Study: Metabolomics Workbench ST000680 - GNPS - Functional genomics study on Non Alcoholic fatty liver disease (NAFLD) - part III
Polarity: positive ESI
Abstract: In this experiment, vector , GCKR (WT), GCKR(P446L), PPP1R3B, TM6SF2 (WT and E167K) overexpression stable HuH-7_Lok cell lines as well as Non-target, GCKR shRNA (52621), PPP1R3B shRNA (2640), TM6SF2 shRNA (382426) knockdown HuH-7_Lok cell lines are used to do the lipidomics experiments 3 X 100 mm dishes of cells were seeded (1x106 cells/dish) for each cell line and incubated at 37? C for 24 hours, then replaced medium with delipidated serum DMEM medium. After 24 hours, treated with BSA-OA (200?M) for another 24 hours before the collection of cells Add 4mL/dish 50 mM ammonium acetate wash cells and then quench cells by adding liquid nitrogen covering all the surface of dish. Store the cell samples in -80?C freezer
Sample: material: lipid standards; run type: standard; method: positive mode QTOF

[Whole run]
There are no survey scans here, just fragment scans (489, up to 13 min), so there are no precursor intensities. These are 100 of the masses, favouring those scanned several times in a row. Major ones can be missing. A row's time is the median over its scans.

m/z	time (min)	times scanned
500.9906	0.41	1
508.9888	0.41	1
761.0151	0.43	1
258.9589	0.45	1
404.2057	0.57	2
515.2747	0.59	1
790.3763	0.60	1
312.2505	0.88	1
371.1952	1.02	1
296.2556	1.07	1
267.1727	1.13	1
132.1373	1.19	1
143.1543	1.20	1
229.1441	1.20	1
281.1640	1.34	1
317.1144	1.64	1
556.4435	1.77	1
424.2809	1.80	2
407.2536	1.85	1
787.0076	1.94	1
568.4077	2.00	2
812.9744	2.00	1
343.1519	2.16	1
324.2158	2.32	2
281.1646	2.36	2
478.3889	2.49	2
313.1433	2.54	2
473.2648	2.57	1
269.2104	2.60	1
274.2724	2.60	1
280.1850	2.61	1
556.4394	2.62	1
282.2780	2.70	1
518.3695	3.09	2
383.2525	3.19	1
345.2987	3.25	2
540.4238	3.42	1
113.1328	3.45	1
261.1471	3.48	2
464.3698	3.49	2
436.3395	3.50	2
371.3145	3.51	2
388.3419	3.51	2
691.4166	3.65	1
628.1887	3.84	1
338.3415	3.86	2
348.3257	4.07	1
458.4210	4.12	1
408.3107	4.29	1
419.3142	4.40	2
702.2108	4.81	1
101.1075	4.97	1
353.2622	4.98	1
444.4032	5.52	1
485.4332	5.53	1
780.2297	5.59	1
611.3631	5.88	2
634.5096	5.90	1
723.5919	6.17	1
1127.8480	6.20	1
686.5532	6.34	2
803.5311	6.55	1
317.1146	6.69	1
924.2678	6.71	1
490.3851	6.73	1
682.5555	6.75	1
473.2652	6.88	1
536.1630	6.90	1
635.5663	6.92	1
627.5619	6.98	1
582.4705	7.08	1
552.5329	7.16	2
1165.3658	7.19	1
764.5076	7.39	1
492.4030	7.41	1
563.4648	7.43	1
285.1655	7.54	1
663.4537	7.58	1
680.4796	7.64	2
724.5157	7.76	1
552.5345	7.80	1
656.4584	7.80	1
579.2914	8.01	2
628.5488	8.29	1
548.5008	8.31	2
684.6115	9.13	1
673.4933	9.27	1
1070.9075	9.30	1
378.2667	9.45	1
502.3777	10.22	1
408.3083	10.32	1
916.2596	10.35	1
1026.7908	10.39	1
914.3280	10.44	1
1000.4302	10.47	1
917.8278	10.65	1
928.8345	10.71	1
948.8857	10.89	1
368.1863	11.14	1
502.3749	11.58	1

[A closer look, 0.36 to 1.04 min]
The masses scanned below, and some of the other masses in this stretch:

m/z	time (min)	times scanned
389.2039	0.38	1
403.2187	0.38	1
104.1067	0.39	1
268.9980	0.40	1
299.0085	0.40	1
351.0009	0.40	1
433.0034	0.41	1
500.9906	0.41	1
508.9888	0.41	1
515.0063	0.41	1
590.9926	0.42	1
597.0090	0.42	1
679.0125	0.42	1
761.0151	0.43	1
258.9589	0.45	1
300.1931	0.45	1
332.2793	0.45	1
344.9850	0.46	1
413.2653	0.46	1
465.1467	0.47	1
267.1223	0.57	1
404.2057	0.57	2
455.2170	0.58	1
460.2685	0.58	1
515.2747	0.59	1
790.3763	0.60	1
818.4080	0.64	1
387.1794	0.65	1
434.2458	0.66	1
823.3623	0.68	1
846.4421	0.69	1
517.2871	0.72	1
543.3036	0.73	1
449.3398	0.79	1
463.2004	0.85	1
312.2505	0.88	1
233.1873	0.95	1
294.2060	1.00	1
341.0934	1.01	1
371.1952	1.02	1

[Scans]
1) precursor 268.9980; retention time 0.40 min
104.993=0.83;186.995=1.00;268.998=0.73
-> Likely salt cluster ion: C6H9O6Na4+. Estimated probability 0.97.

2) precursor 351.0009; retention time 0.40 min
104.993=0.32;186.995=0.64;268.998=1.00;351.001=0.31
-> Likely salt cluster ion: C8H12O8Na5+. Estimated probability 0.88.

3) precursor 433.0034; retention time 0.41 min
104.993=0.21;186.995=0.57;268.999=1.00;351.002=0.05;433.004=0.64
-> Likely salt cluster ion: C10H15O10Na6+. Estimated probability 0.83.

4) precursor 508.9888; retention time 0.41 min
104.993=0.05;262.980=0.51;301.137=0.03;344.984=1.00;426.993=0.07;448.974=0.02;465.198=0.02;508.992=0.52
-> Reads as inorganic or metal-containing ion. Estimated probability 0.80.

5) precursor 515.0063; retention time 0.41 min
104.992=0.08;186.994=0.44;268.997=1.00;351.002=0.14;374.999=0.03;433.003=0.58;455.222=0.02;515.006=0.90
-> Likely salt cluster ion: C12H18O12Na7+. Estimated probability 0.92.

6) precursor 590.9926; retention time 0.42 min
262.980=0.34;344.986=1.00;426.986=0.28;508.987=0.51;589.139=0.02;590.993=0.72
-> Reads as inorganic or metal-containing ion. Estimated probability 0.80.

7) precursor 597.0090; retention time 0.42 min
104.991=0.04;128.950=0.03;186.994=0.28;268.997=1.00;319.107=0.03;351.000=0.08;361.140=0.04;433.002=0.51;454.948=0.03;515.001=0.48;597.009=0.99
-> Likely salt cluster ion: C14H21O14Na8+. Estimated probability 0.87.

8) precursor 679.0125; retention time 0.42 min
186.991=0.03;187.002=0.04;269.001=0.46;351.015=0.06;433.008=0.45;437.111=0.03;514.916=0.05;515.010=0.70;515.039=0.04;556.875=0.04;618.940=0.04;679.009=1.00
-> Likely salt cluster ion: C16H24O16Na9+. Estimated probability 0.87.

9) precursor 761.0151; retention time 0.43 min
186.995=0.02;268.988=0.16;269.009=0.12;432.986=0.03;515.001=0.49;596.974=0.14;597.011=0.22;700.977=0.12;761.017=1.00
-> Likely salt cluster ion: C18H27O18Na10+. This scan alone may not settle the call. Estimated probability 0.85.

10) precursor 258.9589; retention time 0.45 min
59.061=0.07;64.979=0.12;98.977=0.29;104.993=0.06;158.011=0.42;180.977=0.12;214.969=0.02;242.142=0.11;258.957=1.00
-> Reads as inorganic or metal-containing ion. Estimated probability 0.80.

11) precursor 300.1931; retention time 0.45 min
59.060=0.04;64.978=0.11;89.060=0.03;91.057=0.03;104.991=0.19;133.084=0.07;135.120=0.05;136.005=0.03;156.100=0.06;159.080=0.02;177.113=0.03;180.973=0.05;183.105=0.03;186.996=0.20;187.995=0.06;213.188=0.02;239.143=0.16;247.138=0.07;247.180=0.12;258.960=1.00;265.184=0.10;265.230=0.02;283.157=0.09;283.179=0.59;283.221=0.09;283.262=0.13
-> Tentative composition C14H26N3O4+. This spectrum alone may not be enough to confirm it. Much of the strong signal is not assigned to this ion.

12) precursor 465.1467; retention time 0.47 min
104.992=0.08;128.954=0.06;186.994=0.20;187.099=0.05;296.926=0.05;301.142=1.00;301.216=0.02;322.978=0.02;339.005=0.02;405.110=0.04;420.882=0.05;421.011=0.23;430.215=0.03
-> Ranked ion formulas (unconfirmed): C25H25N2O5S+, score 0.10. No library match.

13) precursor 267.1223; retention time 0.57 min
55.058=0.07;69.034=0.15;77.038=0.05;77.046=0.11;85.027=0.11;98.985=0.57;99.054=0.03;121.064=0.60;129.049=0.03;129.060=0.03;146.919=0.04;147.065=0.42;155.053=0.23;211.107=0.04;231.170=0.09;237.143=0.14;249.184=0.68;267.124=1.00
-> Tentative composition C14H19O5+. This scan alone may not settle the call.

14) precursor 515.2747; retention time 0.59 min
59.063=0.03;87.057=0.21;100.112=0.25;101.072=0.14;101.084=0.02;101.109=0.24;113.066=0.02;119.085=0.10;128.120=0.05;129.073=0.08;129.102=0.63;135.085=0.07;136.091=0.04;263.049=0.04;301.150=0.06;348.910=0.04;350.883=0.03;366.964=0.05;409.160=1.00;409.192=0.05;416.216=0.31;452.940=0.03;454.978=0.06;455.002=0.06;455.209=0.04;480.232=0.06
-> Fragments with one fitting formula: 101.072 C4H9N2O+, 100.112 C6H14N+, 87.057 C3H7N2O+. Formula: undetermined. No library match.

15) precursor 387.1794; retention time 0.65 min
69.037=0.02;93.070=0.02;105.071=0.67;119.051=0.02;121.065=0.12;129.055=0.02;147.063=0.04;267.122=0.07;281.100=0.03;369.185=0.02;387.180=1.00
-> Likely formula C22H26O6 ([M+H]+, ion C22H27O6+). Estimated probability 0.89.
Candidates for C22H26O6 [M+H]+, with the chance of each:
  Cc1ccc(C2OC3COC(c4ccc(C)cc4)OC3C(C(O)CO)O2)cc1 0.51
  Cc1ccc(C2OCC(C3OC(c4ccc(C)cc4)OC3C(O)CO)O2)cc1 0.05
  Cc1ccc(C2OCC(C(O)C(O)C3COC(c4ccc(C)cc4)O3)O2)cc1 0.04
  something else 0.40
Peak formulas, by exact mass:
  387.180 = C22H27O6+ (precursor)
  281.100 = C14H17O6+
  267.122 = C14H19O5+
  121.065 = C8H9O+
  105.071 = C8H9+

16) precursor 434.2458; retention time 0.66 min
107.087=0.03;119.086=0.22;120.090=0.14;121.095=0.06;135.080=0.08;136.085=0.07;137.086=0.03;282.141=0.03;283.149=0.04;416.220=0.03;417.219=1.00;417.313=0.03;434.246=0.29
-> Precursor loses NH3 to 417.219. Fragments with one fitting formula: 119.086 C9H11+. Formula: undetermined. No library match.

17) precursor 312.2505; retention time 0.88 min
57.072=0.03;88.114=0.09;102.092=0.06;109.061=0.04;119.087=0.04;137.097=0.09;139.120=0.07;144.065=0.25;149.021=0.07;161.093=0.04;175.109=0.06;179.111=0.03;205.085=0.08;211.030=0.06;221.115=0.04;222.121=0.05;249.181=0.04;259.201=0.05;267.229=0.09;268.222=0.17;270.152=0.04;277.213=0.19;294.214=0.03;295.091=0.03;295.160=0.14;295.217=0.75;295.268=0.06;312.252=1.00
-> Tentative composition C18H34NO3+. This spectrum alone may not be enough to confirm it.

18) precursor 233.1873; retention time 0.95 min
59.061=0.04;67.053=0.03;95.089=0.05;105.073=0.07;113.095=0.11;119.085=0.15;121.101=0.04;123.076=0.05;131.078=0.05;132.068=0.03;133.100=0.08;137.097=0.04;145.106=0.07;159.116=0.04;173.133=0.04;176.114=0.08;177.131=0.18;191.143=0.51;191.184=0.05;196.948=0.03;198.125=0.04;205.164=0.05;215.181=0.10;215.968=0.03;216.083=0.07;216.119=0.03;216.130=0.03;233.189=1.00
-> Fragments with one fitting formula: 173.133 C13H17+, 59.061 C2H7N2+. Formula: undetermined. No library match.

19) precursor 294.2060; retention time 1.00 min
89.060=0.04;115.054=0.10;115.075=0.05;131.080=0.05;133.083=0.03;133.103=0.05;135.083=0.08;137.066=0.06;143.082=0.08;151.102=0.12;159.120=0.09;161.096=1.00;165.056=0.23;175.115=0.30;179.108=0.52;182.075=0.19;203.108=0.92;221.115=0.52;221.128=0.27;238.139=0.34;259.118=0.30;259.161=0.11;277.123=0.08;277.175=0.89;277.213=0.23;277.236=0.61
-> Formula: undetermined. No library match.

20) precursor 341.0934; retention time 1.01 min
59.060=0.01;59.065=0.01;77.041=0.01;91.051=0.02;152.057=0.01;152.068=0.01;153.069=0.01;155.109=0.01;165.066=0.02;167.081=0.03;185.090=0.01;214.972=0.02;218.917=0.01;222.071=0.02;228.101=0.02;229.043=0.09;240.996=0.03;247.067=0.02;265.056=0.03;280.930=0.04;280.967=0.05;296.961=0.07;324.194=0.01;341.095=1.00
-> Likely formula C19H17O4P ([M+H]+, ion C19H18O4P+).

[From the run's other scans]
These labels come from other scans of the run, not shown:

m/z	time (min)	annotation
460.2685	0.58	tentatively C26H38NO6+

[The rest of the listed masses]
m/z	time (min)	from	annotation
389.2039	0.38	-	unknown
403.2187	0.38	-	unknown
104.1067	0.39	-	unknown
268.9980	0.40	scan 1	probably a salt cluster ion
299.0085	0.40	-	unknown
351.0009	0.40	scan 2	probably a salt cluster ion
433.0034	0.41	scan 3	probably a salt cluster ion
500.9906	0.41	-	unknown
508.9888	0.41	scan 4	probably an inorganic or metal-containing ion
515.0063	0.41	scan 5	probably a salt cluster ion
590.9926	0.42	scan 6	probably an inorganic or metal-containing ion
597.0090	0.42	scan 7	probably a salt cluster ion
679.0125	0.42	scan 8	probably a salt cluster ion
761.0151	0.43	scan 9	probably a salt cluster ion
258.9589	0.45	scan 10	probably an inorganic or metal-containing ion
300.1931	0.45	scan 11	tentatively C14H26N3O4+ (the spectrum may be mixed)
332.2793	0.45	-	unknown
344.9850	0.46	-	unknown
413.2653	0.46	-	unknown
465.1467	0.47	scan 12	unknown
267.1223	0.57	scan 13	tentatively C14H19O5+
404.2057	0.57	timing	probably [M+NH4]+ of the molecule that gives 387.1794 (C22H26O6)
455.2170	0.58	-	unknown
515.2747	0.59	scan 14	unknown
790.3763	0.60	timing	probably [2M+NH4]+ of the molecule that gives 387.1794 (C22H26O6)
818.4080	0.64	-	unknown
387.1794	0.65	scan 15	probably C22H26O6 [M+H]+
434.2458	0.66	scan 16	unknown
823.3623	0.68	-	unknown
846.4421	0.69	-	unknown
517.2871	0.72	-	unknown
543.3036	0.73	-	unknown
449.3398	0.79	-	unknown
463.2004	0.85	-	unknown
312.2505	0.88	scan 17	tentatively C18H34NO3+
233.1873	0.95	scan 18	unknown
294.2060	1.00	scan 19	unknown
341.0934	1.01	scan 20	probably C19H17O4P [M+H]+
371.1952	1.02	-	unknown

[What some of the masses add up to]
- At 0.65 min, 3 masses probably come from one molecule, C22H26O6: 387.1794 [M+H]+, 404.2057 [M+NH4]+ and 790.3763 [2M+NH4]+.